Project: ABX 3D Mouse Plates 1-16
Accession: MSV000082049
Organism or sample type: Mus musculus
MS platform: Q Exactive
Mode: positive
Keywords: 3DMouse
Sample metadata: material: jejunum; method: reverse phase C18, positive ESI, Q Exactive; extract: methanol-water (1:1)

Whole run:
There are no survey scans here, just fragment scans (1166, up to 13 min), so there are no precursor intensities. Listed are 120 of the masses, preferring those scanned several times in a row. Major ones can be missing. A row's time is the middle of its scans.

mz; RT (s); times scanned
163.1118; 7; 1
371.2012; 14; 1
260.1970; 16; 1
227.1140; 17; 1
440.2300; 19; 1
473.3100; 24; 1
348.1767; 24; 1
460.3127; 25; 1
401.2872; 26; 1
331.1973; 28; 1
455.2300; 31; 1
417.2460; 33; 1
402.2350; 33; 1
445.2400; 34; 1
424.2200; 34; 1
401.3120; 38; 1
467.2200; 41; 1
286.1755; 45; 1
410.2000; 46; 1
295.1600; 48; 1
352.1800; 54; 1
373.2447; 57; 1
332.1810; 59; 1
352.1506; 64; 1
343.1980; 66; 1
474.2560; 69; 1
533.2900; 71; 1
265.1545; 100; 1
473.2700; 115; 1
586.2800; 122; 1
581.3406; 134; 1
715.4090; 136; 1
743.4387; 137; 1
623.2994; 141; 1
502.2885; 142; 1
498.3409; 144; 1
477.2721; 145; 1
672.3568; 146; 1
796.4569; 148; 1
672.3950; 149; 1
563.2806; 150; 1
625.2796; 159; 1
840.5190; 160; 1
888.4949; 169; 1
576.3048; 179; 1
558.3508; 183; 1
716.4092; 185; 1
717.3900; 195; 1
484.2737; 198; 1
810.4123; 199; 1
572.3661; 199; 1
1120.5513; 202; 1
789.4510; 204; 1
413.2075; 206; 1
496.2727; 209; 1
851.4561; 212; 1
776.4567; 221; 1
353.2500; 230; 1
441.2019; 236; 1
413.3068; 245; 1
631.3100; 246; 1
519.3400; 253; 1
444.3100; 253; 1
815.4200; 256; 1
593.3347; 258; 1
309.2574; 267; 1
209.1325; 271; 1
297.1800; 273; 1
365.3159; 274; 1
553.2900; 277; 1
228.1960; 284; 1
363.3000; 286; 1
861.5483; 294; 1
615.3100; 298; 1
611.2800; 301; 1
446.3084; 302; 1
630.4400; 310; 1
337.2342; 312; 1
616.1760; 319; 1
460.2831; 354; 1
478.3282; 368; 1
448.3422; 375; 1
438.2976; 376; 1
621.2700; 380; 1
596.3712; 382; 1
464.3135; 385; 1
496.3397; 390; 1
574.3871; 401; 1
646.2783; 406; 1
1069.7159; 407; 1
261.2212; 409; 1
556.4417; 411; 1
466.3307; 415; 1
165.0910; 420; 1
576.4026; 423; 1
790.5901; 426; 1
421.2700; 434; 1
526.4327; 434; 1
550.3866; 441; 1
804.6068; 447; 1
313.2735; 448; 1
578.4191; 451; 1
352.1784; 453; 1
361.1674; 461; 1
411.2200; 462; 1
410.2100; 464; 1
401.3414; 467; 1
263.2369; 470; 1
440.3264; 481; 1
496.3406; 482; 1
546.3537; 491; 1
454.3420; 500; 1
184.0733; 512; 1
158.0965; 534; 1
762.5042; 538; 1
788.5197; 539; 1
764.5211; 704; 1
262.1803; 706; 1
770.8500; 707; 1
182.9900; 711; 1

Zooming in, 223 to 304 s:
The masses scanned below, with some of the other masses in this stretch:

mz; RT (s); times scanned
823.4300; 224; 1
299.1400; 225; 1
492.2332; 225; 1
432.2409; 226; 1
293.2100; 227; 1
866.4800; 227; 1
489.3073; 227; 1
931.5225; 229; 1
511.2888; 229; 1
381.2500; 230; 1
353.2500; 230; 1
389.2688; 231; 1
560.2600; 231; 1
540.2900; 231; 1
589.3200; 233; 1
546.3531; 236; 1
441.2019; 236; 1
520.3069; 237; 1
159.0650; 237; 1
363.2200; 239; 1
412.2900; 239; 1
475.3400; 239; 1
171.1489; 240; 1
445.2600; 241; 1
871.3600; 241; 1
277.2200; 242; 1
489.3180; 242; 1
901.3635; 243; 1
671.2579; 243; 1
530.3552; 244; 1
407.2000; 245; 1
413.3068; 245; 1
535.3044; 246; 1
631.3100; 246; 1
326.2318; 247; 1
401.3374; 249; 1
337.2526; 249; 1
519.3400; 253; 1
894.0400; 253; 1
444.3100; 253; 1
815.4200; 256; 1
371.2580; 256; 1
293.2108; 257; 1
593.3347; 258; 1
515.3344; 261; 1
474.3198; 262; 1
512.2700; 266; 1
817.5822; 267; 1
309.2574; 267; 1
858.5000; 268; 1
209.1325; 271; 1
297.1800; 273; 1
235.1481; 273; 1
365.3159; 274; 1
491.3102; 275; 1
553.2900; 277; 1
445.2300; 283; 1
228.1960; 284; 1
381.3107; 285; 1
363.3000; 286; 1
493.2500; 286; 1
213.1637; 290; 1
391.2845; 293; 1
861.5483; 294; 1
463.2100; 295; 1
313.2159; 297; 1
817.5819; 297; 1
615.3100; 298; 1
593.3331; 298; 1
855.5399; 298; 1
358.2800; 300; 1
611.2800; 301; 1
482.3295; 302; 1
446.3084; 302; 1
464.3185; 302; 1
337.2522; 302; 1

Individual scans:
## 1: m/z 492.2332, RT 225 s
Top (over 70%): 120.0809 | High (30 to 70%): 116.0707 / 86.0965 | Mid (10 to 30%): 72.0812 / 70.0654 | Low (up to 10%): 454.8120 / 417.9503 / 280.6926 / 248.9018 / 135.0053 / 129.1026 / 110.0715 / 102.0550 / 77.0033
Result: Likely formula C24H33N3O8 ([M+H]+, ion C24H34N3O8+). Estimated probability 0.96.
Fragment ions: 70.0654 C4H8N+ | 72.0812 C4H10N+ | 86.0965 C5H12N+ | 102.0550 C4H8NO2+ | 110.0715 C5H8N3+ | 116.0707 C5H10NO2+ | 120.0809 C8H10N+

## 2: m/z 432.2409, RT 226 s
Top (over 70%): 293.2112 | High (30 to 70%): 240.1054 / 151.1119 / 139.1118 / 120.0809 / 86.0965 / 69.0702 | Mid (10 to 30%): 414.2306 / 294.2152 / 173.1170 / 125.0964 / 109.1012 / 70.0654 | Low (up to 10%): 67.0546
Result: Tentative composition C21H38NO6S+. A better scan would help confirm this. Estimated probability 0.72.
Fragment ions: 67.0546 C5H7+ | 69.0702 C5H9+ | 70.0654 C4H8N+ | 86.0965 C5H12N+ | 109.1012 C8H13+ | 120.0809 C8H10N+ | 125.0964 C8H13O+ | 139.1118 C9H15O+ | 151.1119 C10H15O+ | 173.1170 C9H17O3+ | 240.1054 C12H18NO2S+ | 293.2112 C18H29O3+ | 414.2306 C21H36NO5S+ (loss of H2O)

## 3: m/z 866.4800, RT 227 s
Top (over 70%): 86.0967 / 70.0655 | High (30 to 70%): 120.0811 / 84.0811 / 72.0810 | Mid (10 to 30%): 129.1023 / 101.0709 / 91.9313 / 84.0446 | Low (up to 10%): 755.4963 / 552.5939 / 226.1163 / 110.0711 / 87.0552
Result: Low-mass fragments fit 120.0811 C8H10N+, 110.0711 C5H8N3+, 101.0709 C4H9N2O+, 87.0552 C3H7N2O+, 86.0967 C5H12N+, 84.0811 C5H10N+, 84.0446 C4H6NO+, 72.0810 C4H10N+, 70.0655 C4H8N+. Possible markers: 120.0811 (phenylalanine immonium), 86.0967 (leucine or isoleucine immonium), 84.0811 (lysine or pipecolate immonium).

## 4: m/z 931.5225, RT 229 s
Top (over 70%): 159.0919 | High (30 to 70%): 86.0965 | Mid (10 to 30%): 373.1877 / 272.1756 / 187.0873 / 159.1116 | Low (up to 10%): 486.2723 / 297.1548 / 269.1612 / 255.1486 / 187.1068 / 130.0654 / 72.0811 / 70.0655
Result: Ion formula C44H71N10O12+; adduct and structure open. A better scan would help confirm this. Estimated probability 0.90.
Fragment ions: 70.0655 C4H8N+ | 72.0811 C4H10N+ | 86.0965 C5H12N+ | 130.0654 C9H8N+ | 159.0919 C10H11N2+ | 187.0873 C11H11N2O+ | 255.1486 C16H19N2O+ | 269.1612 C12H21N4O3+ | 272.1756 C16H22N3O+

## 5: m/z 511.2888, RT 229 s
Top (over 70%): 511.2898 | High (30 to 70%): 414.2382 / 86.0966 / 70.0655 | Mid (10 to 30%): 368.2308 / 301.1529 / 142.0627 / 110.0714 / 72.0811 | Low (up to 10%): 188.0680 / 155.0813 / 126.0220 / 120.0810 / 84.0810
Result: Tentative composition C26H40N4NaO5+. Estimated probability 0.54.
Fragment ions: 70.0655 C4H8N+ | 72.0811 C4H10N+ | 84.0810 C5H10N+ | 86.0966 C5H12N+ | 110.0714 C5H8N3+ | 120.0810 C8H10N+ | 142.0627 C8H9NNa+ | 155.0813 C7H11N2O2+ | 188.0680 C9H11NNaO2+ | 301.1529 C15H22N2NaO3+ | 368.2308 C20H31N3NaO2+ | 511.2898 C26H40N4NaO5+ precursor

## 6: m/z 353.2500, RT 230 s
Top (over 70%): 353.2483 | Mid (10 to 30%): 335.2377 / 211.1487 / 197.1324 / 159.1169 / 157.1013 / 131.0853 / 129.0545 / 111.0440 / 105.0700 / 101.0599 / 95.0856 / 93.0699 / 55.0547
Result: Tentative composition C24H33O2+. Estimated probability 0.66.
Fragment ions: 55.0547 C4H7+ | 93.0699 C7H9+ | 95.0856 C7H11+ | 101.0599 C5H9O2+ | 105.0700 C8H9+ | 111.0440 C6H7O2+ | 131.0853 C10H11+ | 157.1013 C12H13+ | 159.1169 C12H15+ | 197.1324 C15H17+ | 211.1487 C16H19+ | 335.2377 C24H31O+ (loss of H2O) | 353.2483 C24H33O2+ precursor

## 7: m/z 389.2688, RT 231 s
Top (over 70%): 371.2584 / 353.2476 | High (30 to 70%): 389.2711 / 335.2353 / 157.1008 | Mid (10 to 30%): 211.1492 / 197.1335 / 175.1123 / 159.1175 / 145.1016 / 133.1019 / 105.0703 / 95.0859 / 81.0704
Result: Likely formula C24H40O6 ([M+H-2H2O]+, ion C24H37O4+). Estimated probability 0.83. Class: Steroids and steroid derivatives.
Ranked candidates: 3beta,7alpha,12alpha-Trihydroxychol-5-en-24-oic Acid, CC(CCC(=O)O)C1CCC2C3C(O)C=C4CC(O)CCC4(C)C3CC(O)C12C as [M+H-H2O]+ 0.11 | CC(CCC(=O)O)C1CCC2C3C(O)C(O)C4CC(O)CCC4(C)C3CC(O)C12C as [M+H-2H2O]+ 0.05 | CC(CCC(=O)O)C1CCC2C3C(=O)C(O)C4CC(O)CCC4(C)C3CCC12C as [M+H-H2O]+ 0.04 | not listed 0.80
Fragment ions: 81.0704 C6H9+ | 95.0859 C7H11+ | 105.0703 C8H9+ | 133.1019 C10H13+ | 145.1016 C11H13+ | 157.1008 C12H13+ | 159.1175 C12H15+ | 175.1123 C12H15O+ | 197.1335 C15H17+ | 211.1492 C16H19+ | 353.2476 C24H33O2+ (loss of 2 H2O) | 371.2584 C24H35O3+ (loss of H2O) | 389.2711 C24H37O4+ precursor

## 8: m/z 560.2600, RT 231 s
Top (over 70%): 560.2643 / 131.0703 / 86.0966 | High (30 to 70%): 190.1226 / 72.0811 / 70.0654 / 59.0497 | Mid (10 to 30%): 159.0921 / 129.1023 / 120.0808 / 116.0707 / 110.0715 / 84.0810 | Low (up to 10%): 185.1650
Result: Low-mass fragments fit 159.0921 C10H11N2+, 131.0703 C6H11O3+, 120.0808 C8H10N+, 116.0707 C5H10NO2+, 110.0715 C5H8N3+, 86.0966 C5H12N+, 84.0810 C5H10N+, 72.0811 C4H10N+, 70.0654 C4H8N+, 59.0497 C3H7O+. Possible markers: 159.0921 (tryptophan immonium), 110.0715 (histidine immonium), 86.0966 (leucine or isoleucine immonium). Tentative formulas, best first: C28H38N3O9+, score 0.26.

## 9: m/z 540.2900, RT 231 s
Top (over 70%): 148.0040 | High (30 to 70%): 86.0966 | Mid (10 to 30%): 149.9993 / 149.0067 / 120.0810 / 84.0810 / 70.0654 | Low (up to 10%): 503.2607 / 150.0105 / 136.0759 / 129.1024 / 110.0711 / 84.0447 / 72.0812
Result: Low-mass fragments fit 120.0810 C8H10N+, 86.0966 C5H12N+, 84.0810 C5H10N+, 70.0654 C4H8N+. Possible markers: 86.0966 (leucine or isoleucine immonium), 70.0654 (proline immonium).

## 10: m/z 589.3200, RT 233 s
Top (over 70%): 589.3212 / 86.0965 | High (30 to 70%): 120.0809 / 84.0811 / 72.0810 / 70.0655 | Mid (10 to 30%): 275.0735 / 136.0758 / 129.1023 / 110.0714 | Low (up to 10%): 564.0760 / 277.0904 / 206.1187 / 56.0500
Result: Low-mass fragments fit 136.0758 C8H10NO+, 120.0809 C8H10N+, 110.0714 C5H8N3+, 86.0965 C5H12N+, 84.0811 C5H10N+, 72.0810 C4H10N+, 70.0655 C4H8N+, 56.0500 C3H6N+. Possible markers: 120.0809 (phenylalanine immonium), 110.0714 (histidine immonium), 86.0965 (leucine or isoleucine immonium).

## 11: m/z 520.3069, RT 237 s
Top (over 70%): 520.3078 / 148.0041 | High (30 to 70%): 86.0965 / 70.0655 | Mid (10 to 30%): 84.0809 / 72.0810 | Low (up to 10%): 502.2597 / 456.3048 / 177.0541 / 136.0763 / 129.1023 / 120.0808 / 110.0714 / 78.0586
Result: Tentative composition C27H47NNaO5S+. Estimated probability 0.61.
Ranked candidates for C27H47NO5S [M+Na]+: O=C(CCCCCCCCCCCCCCCCCCc1ccc(O)cc1)NCCS(=O)(=O)O (in silico) 0.11 | CC(CCC(=O)NCCS(=O)(=O)O)C1CCC2C1(C)CCC1C3(C)CCCCC3CC(O)C12C 0.03 | CC1CCC2(C)C(C1)CC(O)C1C2CCC2(C)C(C(C)CCC(=O)NCCS(=O)(=O)O)CCC12 0.03 | not listed 0.83
Fragment ions: 70.0655 C4H8N+ | 72.0810 C4H10N+ | 84.0809 C5H10N+ | 86.0965 C5H12N+ | 120.0808 C8H10N+ | 136.0763 C8H10NO+ | 148.0041 C2H7NNaO3S+ | 177.0541 C10H9O3+ | 520.3078 C27H47NNaO5S+ precursor

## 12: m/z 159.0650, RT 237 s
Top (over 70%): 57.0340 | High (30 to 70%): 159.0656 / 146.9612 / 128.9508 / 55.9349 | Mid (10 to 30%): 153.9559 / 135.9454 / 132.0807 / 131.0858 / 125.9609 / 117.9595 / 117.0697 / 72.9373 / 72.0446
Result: Likely formula C7H10O4 ([M+H]+, ion C7H11O4+).

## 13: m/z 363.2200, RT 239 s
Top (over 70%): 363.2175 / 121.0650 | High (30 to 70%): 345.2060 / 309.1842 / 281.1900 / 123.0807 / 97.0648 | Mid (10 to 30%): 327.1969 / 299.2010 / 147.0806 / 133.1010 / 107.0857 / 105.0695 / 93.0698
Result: Low-mass fragments fit 133.1010 C10H13+, 123.0807 C8H11O+, 121.0650 C8H9O+, 107.0857 C8H11+, 105.0695 C8H9+, 97.0648 C6H9O+, 93.0698 C7H9+.

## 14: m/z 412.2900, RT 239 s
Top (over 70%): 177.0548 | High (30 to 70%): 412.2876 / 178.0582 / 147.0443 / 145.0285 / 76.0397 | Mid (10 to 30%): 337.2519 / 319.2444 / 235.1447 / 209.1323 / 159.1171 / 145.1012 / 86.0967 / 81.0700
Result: Low-mass fragments fit 159.1171 C12H15+, 145.1012 C11H13+, 86.0967 C5H12N+, 81.0700 C6H9+, 76.0397 C2H6NO2+. Possible markers: 86.0967 (leucine or isoleucine immonium).

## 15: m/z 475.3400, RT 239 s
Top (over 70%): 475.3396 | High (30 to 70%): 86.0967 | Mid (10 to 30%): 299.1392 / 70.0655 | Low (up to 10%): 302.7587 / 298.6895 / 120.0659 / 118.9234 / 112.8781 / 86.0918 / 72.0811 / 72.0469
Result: Low-mass fragments fit 120.0659 C4H10NO3+, 86.0967 C5H12N+, 72.0811 C4H10N+, 70.0655 C4H8N+. Possible markers: 86.0967 (leucine or isoleucine immonium), 70.0655 (proline immonium).

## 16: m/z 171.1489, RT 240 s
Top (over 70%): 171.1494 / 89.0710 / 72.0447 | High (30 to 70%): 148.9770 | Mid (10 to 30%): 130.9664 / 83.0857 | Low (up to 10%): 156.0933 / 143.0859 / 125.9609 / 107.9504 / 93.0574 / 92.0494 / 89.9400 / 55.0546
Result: Likely formula C9H18N2O ([M+H]+, ion C9H19N2O+). Estimated probability 0.88.
Ranked candidates for C9H18N2O [M+H]+: 3-Cyclohexyl-1,1-dimethylurea, CN(C)C(=O)NC1CCCCC1 0.28 | not listed 0.72
Fragment ions: 55.0546 C4H7+ | 72.0447 C3H6NO+ (loss of C6H13N) | 83.0857 C6H11+ (loss of C3H8N2O) | 89.0710 C3H9N2O+ (loss of C6H10) | 171.1494 C9H19N2O+ precursor

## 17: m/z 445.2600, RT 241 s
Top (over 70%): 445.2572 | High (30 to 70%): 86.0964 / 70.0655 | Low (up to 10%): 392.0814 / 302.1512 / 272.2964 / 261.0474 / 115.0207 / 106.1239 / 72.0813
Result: Low-mass fragments fit 86.0964 C5H12N+, 72.0813 C4H10N+, 70.0655 C4H8N+. Possible markers: 86.0964 (leucine or isoleucine immonium), 70.0655 (proline immonium).

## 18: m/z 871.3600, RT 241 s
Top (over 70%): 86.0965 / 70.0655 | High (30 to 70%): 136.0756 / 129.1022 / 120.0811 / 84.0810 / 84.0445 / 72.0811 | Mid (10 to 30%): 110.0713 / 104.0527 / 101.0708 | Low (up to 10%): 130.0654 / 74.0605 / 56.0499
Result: Low-mass fragments fit 136.0756 C8H10NO+, 130.0654 C9H8N+, 120.0811 C8H10N+, 110.0713 C5H8N3+, 101.0708 C4H9N2O+, 86.0965 C5H12N+, 84.0810 C5H10N+, 84.0445 C4H6NO+, 74.0605 C3H8NO+, 72.0811 C4H10N+, 70.0655 C4H8N+, 56.0499 C3H6N+. Possible markers: 136.0756 (tyrosine immonium), 120.0811 (phenylalanine immonium), 86.0965 (leucine or isoleucine immonium).

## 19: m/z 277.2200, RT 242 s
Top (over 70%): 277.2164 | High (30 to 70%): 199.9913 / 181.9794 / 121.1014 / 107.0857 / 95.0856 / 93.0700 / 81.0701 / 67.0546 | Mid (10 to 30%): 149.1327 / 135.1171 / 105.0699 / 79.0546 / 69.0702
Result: Low-mass fragments fit 69.0702 C5H9+, 67.0546 C5H7+.

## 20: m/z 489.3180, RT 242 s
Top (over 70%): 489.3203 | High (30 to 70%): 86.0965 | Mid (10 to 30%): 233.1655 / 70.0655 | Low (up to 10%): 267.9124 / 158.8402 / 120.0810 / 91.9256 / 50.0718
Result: Low-mass fragments fit 120.0810 C8H10N+, 86.0965 C5H12N+, 70.0655 C4H8N+. Possible markers: 120.0810 (phenylalanine immonium), 86.0965 (leucine or isoleucine immonium), 70.0655 (proline immonium). Tentative formulas, best first: C24H45N2O8+, score 0.08.

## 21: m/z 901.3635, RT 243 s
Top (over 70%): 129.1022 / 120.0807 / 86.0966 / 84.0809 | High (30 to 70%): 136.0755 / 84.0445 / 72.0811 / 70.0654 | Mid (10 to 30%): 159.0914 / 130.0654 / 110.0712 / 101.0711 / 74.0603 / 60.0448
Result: Low-mass fragments fit 159.0914 C10H11N2+, 136.0755 C8H10NO+, 130.0654 C9H8N+, 120.0807 C8H10N+, 110.0712 C5H8N3+, 101.0711 C4H9N2O+, 86.0966 C5H12N+, 84.0809 C5H10N+, 84.0445 C4H6NO+, 74.0603 C3H8NO+, 72.0811 C4H10N+, 70.0654 C4H8N+, 60.0448 C2H6NO+. Possible markers: 159.0914 (tryptophan immonium), 136.0755 (tyrosine immonium), 120.0807 (phenylalanine immonium).

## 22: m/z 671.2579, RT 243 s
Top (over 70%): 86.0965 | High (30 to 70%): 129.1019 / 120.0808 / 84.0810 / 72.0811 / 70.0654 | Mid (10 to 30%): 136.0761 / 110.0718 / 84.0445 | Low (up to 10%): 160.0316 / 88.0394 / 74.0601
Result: Likely formula C35H40N2O10 ([M+Na]+, ion C35H40N2NaO10+). Another ion of the same compound would help confirm this. Estimated probability 0.78.
Fragment ions: 70.0654 C4H8N+ | 72.0811 C4H10N+ | 74.0601 C3H8NO+ | 84.0445 C4H6NO+ | 84.0810 C5H10N+ | 86.0965 C5H12N+ | 88.0394 C3H6NO2+ | 120.0808 C8H10N+ | 136.0761 C8H10NO+

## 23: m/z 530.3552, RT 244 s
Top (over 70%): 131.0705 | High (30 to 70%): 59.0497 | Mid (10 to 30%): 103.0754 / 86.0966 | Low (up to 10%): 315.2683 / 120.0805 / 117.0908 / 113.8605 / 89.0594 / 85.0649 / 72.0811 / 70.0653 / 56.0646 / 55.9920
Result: Tentative composition C24H52NO11+. Estimated probability 0.61.
Fragment ions: 59.0497 C3H7O+ | 89.0594 C4H9O2+ | 103.0754 C5H11O2+ | 117.0908 C6H13O2+ | 131.0705 C6H11O3+

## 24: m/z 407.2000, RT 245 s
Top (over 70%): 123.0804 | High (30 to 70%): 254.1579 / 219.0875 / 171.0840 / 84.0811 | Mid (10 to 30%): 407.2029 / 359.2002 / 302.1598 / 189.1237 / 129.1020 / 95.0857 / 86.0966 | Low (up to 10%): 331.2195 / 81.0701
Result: Low-mass fragments fit 123.0804 C8H11O+, 95.0857 C7H11+, 86.0966 C5H12N+, 84.0811 C5H10N+, 81.0701 C6H9+. Possible markers: 84.0811 (lysine or pipecolate immonium).

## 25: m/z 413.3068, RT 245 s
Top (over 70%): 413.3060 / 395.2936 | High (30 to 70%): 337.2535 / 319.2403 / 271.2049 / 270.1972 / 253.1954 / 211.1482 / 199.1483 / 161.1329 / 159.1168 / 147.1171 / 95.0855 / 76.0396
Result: Likely formula C27H44O5 ([M+H-2H2O]+, ion C27H41O3+). Estimated probability 0.74.
Fragment ions: 95.0855 C7H11+ | 147.1171 C11H15+ | 159.1168 C12H15+ | 161.1329 C12H17+ | 199.1483 C15H19+ | 211.1482 C16H19+ | 253.1954 C19H25+ | 270.1972 C19H26O+• | 271.2049 C19H27O+ | 337.2535 C24H33O+ (loss of C3H8O2) | 395.2936 C27H39O2+ (loss of H2O) | 413.3060 C27H41O3+ precursor

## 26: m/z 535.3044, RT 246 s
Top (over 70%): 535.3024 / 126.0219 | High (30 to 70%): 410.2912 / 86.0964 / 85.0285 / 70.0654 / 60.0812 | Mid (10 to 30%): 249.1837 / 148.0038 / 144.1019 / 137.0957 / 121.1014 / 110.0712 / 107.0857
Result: Low-mass fragments fit 144.1019 C7H14NO2+, 121.1014 C9H13+, 110.0712 C5H8N3+, 107.0857 C8H11+, 86.0964 C5H12N+, 85.0285 C4H5O2+, 70.0654 C4H8N+, 60.0812 C3H10N+. Possible markers: 110.0712 (histidine immonium), 86.0964 (leucine or isoleucine immonium), 85.0285 (the acylcarnitine marker).

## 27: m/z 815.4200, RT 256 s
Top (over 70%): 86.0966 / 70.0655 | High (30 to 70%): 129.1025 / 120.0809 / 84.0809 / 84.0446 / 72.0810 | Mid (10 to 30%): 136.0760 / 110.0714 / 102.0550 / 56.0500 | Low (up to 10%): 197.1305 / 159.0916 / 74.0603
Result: Low-mass fragments fit 159.0916 C10H11N2+, 136.0760 C8H10NO+, 120.0809 C8H10N+, 110.0714 C5H8N3+, 102.0550 C4H8NO2+, 86.0966 C5H12N+, 84.0809 C5H10N+, 84.0446 C4H6NO+, 74.0603 C3H8NO+, 72.0810 C4H10N+, 70.0655 C4H8N+, 56.0500 C3H6N+. Possible markers: 120.0809 (phenylalanine immonium), 110.0714 (histidine immonium), 86.0966 (leucine or isoleucine immonium).

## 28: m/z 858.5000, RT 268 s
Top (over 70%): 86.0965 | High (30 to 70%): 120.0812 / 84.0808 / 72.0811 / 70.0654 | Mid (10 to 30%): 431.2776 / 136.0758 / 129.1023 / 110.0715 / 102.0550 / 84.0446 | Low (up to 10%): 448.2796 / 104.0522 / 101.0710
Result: Low-mass fragments fit 136.0758 C8H10NO+, 120.0812 C8H10N+, 110.0715 C5H8N3+, 102.0550 C4H8NO2+, 101.0710 C4H9N2O+, 86.0965 C5H12N+, 84.0808 C5H10N+, 84.0446 C4H6NO+, 72.0811 C4H10N+, 70.0654 C4H8N+. Possible markers: 120.0812 (phenylalanine immonium), 110.0715 (histidine immonium), 86.0965 (leucine or isoleucine immonium).

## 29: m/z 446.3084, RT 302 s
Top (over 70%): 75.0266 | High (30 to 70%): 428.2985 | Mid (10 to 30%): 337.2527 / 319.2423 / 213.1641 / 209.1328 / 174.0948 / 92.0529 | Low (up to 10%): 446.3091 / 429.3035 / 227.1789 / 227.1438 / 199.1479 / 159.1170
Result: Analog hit: Met-bMCA | CSCCC(NC(=O)CCC(C)C1CCC2C3C(O)C(O)C4CC(O)CCC4(C)C3CCC12C)C(=O)O | [M+H-2H2O]+ | delta -58.0055 | -C2H2O2. Ion formula C27H44NO2S+. The link is tentative.
Fragment ions: 75.0266 C3H7S+ | 92.0529 C3H10NS+ | 159.1170 C12H15+ | 174.0948 C8H16NOS+ | 199.1479 C15H19+ | 209.1328 C16H17+ | 213.1641 C16H21+ | 227.1438 C16H19O+ | 227.1789 C17H23+ | 319.2423 C24H31+ | 337.2527 C24H33O+ | 428.2985 C27H42NOS+ (loss of H2O) | 446.3091 C27H44NO2S+ precursor

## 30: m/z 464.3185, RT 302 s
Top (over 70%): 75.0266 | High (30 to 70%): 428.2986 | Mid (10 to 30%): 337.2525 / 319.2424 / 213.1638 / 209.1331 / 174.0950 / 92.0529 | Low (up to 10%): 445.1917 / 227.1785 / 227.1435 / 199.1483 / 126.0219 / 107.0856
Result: Tentatively CSCCNC(=O)CCC(C)C1CCC2C3C(O)CC4CC(O)CCC4(C)C3CC(O)C12C (C27H47NO4S, [M+H-H2O]+). Estimated probability 0.56. Class: Steroids and steroid derivatives.
Ranked candidates for C27H47NO4S [M+H-H2O]+: CSCCNC(=O)CCC(C)C1CCC2C3C(O)CC4CC(O)CCC4(C)C3CC(O)C12C 0.56 | CSCCNC(=O)CCC(C)C1CCC2C3C(O)C(O)C4CC(O)CCC4(C)C3CCC12C 0.09 | not listed 0.35
Fragment ions: 75.0266 C3H7S+ | 92.0529 C3H10NS+ | 107.0856 C8H11+ | 126.0219 C2H8NO3S+ | 174.0950 C8H16NOS+ | 199.1483 C15H19+ | 209.1331 C16H17+ | 213.1638 C16H21+ | 227.1435 C16H19O+ | 319.2424 C24H31+ | 337.2525 C24H33O+ | 428.2986 C27H42NOS+ (loss of 2 H2O)

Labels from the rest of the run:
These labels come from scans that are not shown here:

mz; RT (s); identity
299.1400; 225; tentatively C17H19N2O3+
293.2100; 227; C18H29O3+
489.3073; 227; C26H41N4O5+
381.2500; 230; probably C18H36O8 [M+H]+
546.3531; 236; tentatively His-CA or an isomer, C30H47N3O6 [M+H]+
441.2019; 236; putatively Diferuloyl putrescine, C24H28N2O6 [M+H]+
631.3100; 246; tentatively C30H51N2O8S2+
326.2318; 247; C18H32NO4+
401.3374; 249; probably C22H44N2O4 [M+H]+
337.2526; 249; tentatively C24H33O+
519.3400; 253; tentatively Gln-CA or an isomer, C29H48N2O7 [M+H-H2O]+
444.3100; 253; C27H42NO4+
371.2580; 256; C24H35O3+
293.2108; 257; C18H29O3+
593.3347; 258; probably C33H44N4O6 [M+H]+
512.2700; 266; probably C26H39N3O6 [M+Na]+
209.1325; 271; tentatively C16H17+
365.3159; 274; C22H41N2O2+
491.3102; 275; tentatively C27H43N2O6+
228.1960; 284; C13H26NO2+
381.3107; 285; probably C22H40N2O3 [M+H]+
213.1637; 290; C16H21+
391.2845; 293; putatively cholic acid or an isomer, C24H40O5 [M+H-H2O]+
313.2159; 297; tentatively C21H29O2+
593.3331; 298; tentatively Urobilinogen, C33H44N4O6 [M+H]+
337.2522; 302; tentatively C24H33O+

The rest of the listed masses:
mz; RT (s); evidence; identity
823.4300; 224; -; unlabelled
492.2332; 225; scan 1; probably C24H33N3O8 [M+H]+
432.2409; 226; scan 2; tentatively C21H38NO6S+
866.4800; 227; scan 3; unlabelled
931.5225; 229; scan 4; probably C44H71N10O12+
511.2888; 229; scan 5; tentatively C26H40N4NaO5+
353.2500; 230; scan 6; tentatively C24H33O2+
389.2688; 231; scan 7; probably C24H40O6 [M+H-2H2O]+
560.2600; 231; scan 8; unlabelled
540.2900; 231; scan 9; unlabelled
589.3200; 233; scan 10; unlabelled
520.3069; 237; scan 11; tentatively C27H47NNaO5S+
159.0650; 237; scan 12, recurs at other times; probably C7H10O4 [M+H]+ (perhaps background, or a peak's tail)
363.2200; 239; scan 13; unlabelled
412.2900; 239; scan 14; unlabelled
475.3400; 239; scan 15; unlabelled
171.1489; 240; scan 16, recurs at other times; probably C9H18N2O [M+H]+ (perhaps background, or a peak's tail)
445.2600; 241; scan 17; unlabelled
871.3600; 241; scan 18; unlabelled
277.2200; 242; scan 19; unlabelled
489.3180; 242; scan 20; unlabelled
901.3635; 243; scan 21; unlabelled
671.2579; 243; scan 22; probably C35H40N2O10 [M+Na]+
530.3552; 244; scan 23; tentatively C24H52NO11+
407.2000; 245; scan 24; unlabelled
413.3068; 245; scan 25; probably C27H44O5 [M+H-2H2O]+
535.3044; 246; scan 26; unlabelled
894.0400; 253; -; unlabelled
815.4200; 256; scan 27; unlabelled
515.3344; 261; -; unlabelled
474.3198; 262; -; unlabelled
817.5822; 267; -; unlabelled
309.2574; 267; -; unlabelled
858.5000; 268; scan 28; unlabelled
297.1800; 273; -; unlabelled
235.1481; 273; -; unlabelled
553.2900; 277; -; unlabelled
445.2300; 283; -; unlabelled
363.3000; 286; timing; probably [M+H-H2O]+ of the molecule that gives 381.3107 (C22H40N2O3)
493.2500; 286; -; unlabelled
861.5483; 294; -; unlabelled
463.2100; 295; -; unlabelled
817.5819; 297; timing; probably [2M+H]+ of the molecule that gives 391.2845 (putatively cholic acid or an isomer)
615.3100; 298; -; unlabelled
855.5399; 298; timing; probably [2M+K]+ of the molecule that gives 391.2845 (putatively cholic acid or an isomer)
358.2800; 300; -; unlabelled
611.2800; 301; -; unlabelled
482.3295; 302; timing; probably [M+H]+ of the molecule that gives 464.3185 (C27H47NO4S)
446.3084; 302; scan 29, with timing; probably [M+H-2H2O]+ of the molecule that gives 464.3185 (C27H47NO4S)
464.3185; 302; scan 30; tentatively CSCCNC(=O)CCC(C)C1CCC2C3C(O)CC4CC(O)CCC4(C)C3CC(O)C12C, C27H47NO4S [M+H-H2O]+

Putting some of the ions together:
- At 285 s, 2 masses probably come from one molecule, C22H40N2O3: 381.3107 [M+H]+ and 363.3000 [M+H-H2O]+.
- At 293 s, 3 masses probably come from one molecule, putatively cholic acid or an isomer (C24H40O5): 391.2845 [M+H-H2O]+, 817.5819 [2M+H]+ and 855.5399 [2M+K]+.
- At 302 s, 3 masses probably come from one molecule, tentatively CSCCNC(=O)CCC(C)C1CCC2C3C(O)CC4CC(O)CCC4(C)C3CC(O)C12C (C27H47NO4S): 464.3185 [M+H-H2O]+, 482.3295 [M+H]+ and 446.3084 [M+H-2H2O]+.